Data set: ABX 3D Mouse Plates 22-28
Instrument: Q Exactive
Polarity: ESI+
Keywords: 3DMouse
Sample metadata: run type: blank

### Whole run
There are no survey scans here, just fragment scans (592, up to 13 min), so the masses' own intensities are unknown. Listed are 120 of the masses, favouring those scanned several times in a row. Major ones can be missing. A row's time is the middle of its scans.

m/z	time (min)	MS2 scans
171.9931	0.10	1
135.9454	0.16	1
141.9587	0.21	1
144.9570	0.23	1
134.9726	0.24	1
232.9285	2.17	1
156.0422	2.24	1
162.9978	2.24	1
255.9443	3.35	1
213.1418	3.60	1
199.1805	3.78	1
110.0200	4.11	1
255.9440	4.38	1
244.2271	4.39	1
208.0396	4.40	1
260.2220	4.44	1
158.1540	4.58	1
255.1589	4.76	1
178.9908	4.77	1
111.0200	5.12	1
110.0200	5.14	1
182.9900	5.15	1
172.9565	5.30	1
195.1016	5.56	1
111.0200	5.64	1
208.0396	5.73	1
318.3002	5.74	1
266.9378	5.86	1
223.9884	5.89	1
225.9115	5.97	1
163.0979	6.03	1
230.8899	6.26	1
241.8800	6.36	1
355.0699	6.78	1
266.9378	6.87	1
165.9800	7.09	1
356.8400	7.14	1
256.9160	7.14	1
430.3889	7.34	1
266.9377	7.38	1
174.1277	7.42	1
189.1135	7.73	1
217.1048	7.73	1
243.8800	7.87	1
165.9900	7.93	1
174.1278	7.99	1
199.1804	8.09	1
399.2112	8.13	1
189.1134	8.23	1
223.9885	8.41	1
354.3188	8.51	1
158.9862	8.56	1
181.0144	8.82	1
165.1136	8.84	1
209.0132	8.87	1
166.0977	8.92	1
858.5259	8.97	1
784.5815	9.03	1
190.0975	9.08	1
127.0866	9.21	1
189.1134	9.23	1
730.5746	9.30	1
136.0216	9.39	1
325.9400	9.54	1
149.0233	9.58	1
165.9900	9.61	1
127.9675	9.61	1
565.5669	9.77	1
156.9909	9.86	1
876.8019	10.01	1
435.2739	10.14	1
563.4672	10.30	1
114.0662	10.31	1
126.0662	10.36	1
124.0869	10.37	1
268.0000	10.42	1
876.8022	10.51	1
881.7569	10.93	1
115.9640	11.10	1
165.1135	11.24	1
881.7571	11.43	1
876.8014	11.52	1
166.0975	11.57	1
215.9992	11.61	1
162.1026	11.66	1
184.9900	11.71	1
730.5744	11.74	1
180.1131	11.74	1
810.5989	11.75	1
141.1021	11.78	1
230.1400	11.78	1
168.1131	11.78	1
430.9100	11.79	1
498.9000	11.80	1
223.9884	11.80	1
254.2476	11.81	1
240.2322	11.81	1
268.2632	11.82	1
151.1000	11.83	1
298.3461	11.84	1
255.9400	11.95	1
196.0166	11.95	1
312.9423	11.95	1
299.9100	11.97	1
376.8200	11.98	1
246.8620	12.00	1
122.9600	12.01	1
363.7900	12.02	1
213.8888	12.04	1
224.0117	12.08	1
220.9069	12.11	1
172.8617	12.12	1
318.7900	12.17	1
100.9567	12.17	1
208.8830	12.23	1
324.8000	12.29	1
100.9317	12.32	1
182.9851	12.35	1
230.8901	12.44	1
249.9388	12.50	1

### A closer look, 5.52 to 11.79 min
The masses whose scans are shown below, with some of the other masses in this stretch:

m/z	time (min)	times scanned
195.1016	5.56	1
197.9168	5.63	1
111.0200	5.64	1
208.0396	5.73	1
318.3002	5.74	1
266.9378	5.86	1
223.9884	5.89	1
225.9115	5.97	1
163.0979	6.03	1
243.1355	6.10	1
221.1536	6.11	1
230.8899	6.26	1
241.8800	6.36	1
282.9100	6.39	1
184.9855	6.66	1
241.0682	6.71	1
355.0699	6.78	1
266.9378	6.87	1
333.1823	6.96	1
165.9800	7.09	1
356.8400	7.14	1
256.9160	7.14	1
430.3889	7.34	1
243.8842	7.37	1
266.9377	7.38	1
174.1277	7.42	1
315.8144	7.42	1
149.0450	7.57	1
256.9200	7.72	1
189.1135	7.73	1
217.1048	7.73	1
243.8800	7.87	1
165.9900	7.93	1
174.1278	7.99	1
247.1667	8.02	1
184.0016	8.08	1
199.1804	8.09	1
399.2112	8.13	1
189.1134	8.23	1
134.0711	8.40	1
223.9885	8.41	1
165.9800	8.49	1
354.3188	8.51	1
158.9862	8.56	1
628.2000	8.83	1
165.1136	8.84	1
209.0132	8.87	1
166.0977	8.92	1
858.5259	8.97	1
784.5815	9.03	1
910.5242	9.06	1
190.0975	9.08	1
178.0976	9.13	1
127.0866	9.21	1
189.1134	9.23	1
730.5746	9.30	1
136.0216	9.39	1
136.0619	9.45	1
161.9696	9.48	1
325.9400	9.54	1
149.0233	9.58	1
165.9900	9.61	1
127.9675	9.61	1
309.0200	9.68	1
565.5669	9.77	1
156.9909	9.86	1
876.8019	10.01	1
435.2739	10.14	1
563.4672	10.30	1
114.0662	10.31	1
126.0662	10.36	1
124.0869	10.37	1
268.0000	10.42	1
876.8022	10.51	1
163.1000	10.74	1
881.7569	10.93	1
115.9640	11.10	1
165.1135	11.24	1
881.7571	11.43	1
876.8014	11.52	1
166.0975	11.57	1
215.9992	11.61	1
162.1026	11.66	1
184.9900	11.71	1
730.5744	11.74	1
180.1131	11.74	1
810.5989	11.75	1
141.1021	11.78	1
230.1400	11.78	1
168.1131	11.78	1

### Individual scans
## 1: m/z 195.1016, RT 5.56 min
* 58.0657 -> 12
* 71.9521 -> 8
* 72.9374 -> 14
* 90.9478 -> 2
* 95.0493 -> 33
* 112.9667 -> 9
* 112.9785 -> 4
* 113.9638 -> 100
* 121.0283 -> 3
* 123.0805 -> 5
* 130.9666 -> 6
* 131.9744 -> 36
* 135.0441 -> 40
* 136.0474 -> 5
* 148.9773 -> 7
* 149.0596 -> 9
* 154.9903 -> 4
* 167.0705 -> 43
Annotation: Ion C11H15O3+, likely [M+H]+ of C11H14O3; structure open.

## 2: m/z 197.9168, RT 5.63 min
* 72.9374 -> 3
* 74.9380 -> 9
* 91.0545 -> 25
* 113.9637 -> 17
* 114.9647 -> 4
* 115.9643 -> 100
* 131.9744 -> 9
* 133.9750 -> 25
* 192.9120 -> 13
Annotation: Reads as inorganic or metal-containing ion.

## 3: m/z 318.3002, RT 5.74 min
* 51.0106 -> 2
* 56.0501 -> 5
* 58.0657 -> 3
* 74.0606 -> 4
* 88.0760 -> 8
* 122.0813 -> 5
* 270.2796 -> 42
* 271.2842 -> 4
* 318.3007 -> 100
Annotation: [M+H]+ of C18H39NO3; a weak lead is N,N-bis(2-hydroxyethyl)tetradecan-1-amine oxide, CCCCCCCCCCCCCC[N+]([O-])(CCO)CCO or something close to it. Likely class: Organonitrogen compounds.
Peak assignments: 56.0501 C3H6N+; 58.0657 C3H8N+; 74.0606 C3H8NO+; 88.0760 C4H10NO+; 122.0813 C4H12NO3+; 270.2796 C17H36NO+; 318.3007 C18H40NO3+ precursor

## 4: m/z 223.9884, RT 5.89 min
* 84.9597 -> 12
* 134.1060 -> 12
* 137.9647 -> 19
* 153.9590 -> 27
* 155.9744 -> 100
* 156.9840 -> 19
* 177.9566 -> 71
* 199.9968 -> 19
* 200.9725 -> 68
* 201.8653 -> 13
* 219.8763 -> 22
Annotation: Reads as inorganic or metal-containing ion.

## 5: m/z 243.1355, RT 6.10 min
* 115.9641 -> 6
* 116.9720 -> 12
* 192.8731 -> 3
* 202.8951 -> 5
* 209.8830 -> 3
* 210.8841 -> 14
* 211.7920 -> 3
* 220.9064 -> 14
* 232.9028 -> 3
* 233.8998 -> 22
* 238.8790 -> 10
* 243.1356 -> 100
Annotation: Reads as inorganic or metal-containing ion.

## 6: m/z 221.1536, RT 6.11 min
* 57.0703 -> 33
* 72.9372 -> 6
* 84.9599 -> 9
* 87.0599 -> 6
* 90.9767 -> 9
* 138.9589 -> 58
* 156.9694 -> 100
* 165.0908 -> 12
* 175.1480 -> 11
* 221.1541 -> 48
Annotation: Ion formula probably C14H21O2+. Much of the strong signal is not assigned to this ion.

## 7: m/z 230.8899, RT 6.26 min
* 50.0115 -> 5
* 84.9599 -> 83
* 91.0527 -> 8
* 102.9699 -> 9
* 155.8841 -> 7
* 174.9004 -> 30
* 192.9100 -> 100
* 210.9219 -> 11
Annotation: Reads as inorganic or metal-containing ion.

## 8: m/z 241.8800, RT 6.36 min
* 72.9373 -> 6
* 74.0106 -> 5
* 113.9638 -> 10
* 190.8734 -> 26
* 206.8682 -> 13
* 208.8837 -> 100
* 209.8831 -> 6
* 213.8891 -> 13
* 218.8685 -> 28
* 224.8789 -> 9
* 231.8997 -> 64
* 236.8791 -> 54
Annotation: Reads as inorganic or metal-containing ion.

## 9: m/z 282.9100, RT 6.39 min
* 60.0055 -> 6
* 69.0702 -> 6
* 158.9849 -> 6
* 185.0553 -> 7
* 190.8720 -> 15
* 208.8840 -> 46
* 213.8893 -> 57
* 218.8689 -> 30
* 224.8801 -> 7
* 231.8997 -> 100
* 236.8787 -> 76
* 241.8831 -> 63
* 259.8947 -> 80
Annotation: Reads as inorganic or metal-containing ion.

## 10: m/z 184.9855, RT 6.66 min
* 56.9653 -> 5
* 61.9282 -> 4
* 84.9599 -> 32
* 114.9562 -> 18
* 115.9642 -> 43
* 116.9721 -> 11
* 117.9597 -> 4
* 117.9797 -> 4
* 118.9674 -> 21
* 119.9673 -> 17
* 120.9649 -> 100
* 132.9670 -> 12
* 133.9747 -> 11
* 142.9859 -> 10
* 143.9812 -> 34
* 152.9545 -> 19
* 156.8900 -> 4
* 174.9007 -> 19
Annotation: Reads as inorganic or metal-containing ion.

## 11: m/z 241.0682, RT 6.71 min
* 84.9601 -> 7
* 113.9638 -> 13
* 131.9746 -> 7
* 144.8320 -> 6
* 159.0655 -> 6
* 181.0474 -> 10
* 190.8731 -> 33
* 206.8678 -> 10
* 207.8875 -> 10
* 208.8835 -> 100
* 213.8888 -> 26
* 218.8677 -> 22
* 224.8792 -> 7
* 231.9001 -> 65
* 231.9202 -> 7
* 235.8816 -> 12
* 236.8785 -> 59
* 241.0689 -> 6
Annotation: Reads as inorganic or metal-containing ion.

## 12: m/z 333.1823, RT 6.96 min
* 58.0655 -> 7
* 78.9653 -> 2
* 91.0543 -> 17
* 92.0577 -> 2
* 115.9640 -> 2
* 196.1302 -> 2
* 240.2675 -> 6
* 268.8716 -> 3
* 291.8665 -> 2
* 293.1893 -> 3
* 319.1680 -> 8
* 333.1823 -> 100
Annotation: [M+Na]+ of C21H26O2; a weak lead is Cannabinol, CCCCCc1cc(O)c2c(c1)OC(C)(C)c1ccc(C)cc1-2 or something close to it.
Peak assignments: 91.0543 C7H7+; 319.1680 C20H24NaO2+; 333.1823 C21H26NaO2+ precursor
Candidates for C21H26O2 [M+Na]+, with the chance of each: Cannabinol, CCCCCc1cc(O)c2c(c1)OC(C)(C)c1ccc(C)cc1-2: 49%; other: 51%

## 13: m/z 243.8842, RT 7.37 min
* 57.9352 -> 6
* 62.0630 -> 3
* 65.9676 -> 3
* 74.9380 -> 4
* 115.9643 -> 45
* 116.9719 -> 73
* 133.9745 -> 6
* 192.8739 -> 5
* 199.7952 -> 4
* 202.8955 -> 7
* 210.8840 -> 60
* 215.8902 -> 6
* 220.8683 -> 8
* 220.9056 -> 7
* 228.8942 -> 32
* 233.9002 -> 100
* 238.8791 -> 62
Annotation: Reads as inorganic or metal-containing ion.

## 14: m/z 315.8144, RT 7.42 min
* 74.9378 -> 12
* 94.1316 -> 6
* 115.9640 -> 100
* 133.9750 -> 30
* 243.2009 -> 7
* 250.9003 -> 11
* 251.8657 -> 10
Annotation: Reads as inorganic or metal-containing ion.

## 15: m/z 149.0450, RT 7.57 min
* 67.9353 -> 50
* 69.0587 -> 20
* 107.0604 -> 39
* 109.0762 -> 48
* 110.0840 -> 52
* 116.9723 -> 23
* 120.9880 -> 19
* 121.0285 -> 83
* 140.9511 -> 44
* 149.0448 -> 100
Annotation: Unknown.

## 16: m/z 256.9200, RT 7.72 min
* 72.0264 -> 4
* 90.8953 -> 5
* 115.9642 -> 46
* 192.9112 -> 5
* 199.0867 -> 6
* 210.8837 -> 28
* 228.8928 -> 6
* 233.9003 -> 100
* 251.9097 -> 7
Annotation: Reads as inorganic or metal-containing ion.

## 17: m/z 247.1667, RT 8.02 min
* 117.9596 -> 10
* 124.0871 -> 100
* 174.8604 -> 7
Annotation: Ion formula probably C12H19N6+. A better scan would help confirm this.
Peak assignments: 124.0871 C6H10N3+

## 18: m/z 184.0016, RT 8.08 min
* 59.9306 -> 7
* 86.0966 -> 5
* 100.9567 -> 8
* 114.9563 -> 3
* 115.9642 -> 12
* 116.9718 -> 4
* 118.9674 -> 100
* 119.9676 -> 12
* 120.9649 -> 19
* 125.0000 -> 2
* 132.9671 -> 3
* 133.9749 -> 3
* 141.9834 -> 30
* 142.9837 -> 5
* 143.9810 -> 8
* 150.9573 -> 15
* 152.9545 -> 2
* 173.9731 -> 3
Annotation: Reads as inorganic or metal-containing ion.

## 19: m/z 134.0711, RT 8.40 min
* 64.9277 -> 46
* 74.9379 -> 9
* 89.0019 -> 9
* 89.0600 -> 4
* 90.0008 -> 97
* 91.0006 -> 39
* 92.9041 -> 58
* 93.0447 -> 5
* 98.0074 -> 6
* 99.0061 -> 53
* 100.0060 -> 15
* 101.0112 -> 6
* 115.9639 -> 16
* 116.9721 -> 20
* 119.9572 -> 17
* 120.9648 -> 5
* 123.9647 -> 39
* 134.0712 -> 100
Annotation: Reads as inorganic or metal-containing ion. A better scan would help confirm this.

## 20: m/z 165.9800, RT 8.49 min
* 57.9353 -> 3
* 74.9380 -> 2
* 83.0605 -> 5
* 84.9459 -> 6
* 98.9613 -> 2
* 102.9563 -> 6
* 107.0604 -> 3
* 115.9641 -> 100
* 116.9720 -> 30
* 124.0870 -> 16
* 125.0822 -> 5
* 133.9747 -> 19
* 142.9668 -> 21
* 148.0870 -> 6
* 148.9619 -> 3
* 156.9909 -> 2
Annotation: Reads as inorganic or metal-containing ion.

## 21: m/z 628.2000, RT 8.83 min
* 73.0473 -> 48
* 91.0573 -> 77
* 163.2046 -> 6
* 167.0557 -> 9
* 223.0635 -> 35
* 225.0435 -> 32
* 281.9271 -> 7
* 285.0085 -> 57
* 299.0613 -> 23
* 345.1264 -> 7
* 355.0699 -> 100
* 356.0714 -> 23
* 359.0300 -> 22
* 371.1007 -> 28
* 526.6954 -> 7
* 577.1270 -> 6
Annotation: Reads as siloxane background ion.

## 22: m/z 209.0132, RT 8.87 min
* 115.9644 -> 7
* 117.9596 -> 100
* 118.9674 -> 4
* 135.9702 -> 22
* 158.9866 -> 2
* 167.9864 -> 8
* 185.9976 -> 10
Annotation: Reads as inorganic or metal-containing ion.

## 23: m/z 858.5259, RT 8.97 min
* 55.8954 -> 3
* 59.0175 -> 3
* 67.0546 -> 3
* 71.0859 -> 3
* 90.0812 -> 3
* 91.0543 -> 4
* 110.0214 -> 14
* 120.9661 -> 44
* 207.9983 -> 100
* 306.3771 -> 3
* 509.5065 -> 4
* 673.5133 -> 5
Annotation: Ion C46H78NNaO10P+, likely [M+Na]+ of C46H78NO10P; structure open.
Peak assignments: 110.0214 C3H5NNaO2+; 207.9983 C3H8NNaO6P+

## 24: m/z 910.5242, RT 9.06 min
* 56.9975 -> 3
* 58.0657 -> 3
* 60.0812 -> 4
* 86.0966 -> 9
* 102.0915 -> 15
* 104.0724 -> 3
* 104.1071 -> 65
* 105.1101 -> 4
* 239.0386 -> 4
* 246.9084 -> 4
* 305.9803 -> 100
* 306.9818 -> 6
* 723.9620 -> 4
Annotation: No confident match or formula.

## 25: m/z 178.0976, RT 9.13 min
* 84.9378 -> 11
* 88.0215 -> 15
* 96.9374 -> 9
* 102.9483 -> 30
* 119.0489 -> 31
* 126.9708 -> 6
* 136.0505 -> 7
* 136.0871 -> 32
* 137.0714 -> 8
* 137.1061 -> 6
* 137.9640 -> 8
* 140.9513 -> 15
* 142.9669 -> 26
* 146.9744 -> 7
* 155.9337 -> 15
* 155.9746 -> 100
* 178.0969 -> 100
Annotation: Ion formula probably C9H12N3O+. The call may need more than this one scan.

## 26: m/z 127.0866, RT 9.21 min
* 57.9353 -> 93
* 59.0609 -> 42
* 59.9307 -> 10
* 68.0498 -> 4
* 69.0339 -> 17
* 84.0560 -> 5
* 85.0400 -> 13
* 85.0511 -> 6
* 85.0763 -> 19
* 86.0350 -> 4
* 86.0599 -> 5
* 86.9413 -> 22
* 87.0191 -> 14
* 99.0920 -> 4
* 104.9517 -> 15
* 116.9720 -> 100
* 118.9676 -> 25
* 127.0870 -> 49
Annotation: Ion C6H11N2O+, likely [M+H]+ of C6H10N2O; structure open.

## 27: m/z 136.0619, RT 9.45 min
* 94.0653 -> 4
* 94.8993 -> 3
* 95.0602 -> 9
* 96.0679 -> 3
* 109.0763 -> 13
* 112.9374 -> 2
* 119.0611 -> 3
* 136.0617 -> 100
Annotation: Composition C5H6N5+; not identified further.

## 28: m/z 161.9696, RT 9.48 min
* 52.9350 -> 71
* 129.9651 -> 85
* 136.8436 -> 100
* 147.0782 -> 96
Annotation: Reads as inorganic or metal-containing ion.

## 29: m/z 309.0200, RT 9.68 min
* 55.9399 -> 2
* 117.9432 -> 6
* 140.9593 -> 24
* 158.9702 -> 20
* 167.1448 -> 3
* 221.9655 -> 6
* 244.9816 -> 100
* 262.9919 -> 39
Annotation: Reads as inorganic or metal-containing ion.

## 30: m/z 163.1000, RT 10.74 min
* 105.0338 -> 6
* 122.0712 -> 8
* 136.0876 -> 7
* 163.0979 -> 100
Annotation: Ion formula probably C8H11N4+.
Peak assignments: 122.0712 C6H8N3+; 136.0876 C7H10N3+; 163.0979 C8H11N4+ precursor

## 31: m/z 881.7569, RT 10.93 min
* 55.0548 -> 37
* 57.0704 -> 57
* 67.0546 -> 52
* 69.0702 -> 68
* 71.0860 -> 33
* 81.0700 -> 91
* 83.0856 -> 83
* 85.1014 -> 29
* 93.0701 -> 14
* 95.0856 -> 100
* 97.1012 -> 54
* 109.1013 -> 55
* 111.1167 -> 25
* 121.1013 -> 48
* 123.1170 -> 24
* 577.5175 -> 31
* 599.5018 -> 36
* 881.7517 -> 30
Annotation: Ion C55H102NaO6+, likely [M+Na]+ of C55H102O6; structure open. Likely class: Glycerolipids.
Peak assignments: 55.0548 C4H7+; 57.0704 C4H9+; 67.0546 C5H7+; 69.0702 C5H9+; 71.0860 C5H11+; 81.0700 C6H9+; 83.0856 C6H11+; 85.1014 C6H13+; 93.0701 C7H9+; 95.0856 C7H11+; 97.1012 C7H13+; 109.1013 C8H13+; 111.1167 C8H15+; 121.1013 C9H13+; 123.1170 C9H15+; 881.7517 C55H102NaO6+ precursor

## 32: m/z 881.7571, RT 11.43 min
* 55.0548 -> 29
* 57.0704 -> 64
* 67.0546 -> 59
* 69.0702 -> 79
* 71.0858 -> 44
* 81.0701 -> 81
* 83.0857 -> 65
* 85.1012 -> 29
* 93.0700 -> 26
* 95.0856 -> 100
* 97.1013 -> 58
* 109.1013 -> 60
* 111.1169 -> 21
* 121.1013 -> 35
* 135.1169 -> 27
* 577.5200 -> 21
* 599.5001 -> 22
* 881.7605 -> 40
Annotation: Ion C55H102NaO6+, likely [M+Na]+ of C55H102O6; structure open.
Peak assignments: 55.0548 C4H7+; 57.0704 C4H9+; 67.0546 C5H7+; 69.0702 C5H9+; 71.0858 C5H11+; 81.0701 C6H9+; 83.0857 C6H11+; 85.1012 C6H13+; 93.0700 C7H9+; 95.0856 C7H11+; 97.1013 C7H13+; 109.1013 C8H13+; 111.1169 C8H15+; 121.1013 C9H13+; 135.1169 C10H15+; 881.7605 C55H102NaO6+ precursor

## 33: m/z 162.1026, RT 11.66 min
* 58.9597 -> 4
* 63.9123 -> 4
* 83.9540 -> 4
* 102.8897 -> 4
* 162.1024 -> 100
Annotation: Ion formula probably C9H12N3+.

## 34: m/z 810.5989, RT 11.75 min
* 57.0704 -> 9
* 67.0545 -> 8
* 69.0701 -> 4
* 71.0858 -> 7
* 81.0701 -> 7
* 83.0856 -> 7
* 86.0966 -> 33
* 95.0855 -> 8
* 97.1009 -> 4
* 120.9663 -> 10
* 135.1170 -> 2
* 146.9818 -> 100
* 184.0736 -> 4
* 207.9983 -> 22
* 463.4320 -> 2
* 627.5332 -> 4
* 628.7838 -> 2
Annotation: Ion formula probably C46H85NO8P+. The call may need more than this one scan. Much of the strong signal is not assigned to this ion.

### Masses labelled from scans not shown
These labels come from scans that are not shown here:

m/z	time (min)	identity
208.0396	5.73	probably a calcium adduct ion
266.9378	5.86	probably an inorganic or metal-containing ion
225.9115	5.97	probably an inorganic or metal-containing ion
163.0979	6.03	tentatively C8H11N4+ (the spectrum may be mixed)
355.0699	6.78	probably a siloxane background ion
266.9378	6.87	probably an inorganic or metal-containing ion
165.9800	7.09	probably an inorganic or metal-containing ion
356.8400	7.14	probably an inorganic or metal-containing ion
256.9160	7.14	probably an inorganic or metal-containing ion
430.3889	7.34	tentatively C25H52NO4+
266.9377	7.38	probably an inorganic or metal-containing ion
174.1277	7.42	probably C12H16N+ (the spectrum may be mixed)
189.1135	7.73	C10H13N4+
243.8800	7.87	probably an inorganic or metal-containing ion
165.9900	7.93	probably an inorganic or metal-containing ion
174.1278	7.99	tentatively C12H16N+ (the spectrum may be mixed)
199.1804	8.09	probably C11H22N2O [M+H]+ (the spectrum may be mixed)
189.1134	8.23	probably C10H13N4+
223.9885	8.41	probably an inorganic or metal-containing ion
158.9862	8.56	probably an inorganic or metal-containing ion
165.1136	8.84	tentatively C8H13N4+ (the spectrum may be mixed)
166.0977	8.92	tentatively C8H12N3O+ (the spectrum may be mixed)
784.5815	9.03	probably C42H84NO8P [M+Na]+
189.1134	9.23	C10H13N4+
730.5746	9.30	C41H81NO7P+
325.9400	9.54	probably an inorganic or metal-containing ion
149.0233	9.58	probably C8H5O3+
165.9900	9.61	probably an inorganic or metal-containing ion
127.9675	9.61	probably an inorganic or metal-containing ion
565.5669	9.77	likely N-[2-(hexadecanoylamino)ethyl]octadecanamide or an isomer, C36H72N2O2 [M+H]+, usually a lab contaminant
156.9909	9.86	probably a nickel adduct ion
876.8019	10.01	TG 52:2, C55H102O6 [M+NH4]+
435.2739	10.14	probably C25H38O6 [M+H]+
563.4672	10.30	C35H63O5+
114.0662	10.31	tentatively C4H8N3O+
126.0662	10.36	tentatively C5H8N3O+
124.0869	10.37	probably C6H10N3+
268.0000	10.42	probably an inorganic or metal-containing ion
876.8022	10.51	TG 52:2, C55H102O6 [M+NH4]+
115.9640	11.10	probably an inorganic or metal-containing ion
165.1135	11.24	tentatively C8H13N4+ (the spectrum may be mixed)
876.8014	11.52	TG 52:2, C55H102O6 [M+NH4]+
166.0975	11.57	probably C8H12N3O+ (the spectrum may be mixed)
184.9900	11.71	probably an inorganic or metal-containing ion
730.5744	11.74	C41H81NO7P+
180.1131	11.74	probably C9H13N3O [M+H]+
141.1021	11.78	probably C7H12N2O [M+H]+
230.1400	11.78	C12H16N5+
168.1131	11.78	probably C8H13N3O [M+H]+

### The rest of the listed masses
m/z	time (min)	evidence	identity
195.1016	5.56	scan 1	probably C11H14O3 [M+H]+
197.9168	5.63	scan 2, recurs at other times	probably an inorganic or metal-containing ion (perhaps background, or a peak's tail)
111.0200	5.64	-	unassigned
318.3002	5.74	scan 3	tentatively N,N-bis(2-hydroxyethyl)tetradecan-1-amine oxide or an isomer, C18H39NO3 [M+H]+, usually a lab contaminant
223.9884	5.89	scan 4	probably an inorganic or metal-containing ion
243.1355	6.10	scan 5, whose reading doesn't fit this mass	unassigned
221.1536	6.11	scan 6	tentatively C14H21O2+ (the spectrum may be mixed)
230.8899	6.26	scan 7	probably an inorganic or metal-containing ion
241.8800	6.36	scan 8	probably an inorganic or metal-containing ion
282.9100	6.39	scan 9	probably an inorganic or metal-containing ion
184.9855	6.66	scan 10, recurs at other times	probably an inorganic or metal-containing ion (perhaps background, or a peak's tail)
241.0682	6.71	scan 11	probably an inorganic or metal-containing ion
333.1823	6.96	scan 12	tentatively Cannabinol or an isomer, C21H26O2 [M+Na]+
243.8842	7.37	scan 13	probably an inorganic or metal-containing ion
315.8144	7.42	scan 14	probably an inorganic or metal-containing ion
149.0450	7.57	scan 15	unassigned
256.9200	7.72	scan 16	probably an inorganic or metal-containing ion
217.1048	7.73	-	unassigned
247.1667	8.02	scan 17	tentatively C12H19N6+
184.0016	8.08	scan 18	probably an inorganic or metal-containing ion
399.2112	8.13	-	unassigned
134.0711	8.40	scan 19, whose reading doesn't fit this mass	unassigned
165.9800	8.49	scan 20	probably an inorganic or metal-containing ion
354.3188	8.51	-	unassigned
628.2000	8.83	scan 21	probably a siloxane background ion
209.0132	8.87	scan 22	probably an inorganic or metal-containing ion
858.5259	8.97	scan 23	probably C46H78NO10P [M+Na]+
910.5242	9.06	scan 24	unassigned
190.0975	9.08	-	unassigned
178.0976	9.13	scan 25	tentatively C9H12N3O+
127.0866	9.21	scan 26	probably C6H10N2O [M+H]+
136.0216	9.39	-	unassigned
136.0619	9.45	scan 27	probably C5H6N5+
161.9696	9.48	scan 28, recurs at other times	probably an inorganic or metal-containing ion (perhaps background, or a peak's tail)
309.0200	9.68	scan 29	probably an inorganic or metal-containing ion
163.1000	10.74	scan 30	tentatively C8H11N4+
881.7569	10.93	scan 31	probably C55H102O6 [M+Na]+
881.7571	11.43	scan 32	probably C55H102O6 [M+Na]+
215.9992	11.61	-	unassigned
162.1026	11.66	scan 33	tentatively C9H12N3+
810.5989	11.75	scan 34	tentatively C46H85NO8P+ (the spectrum may be mixed)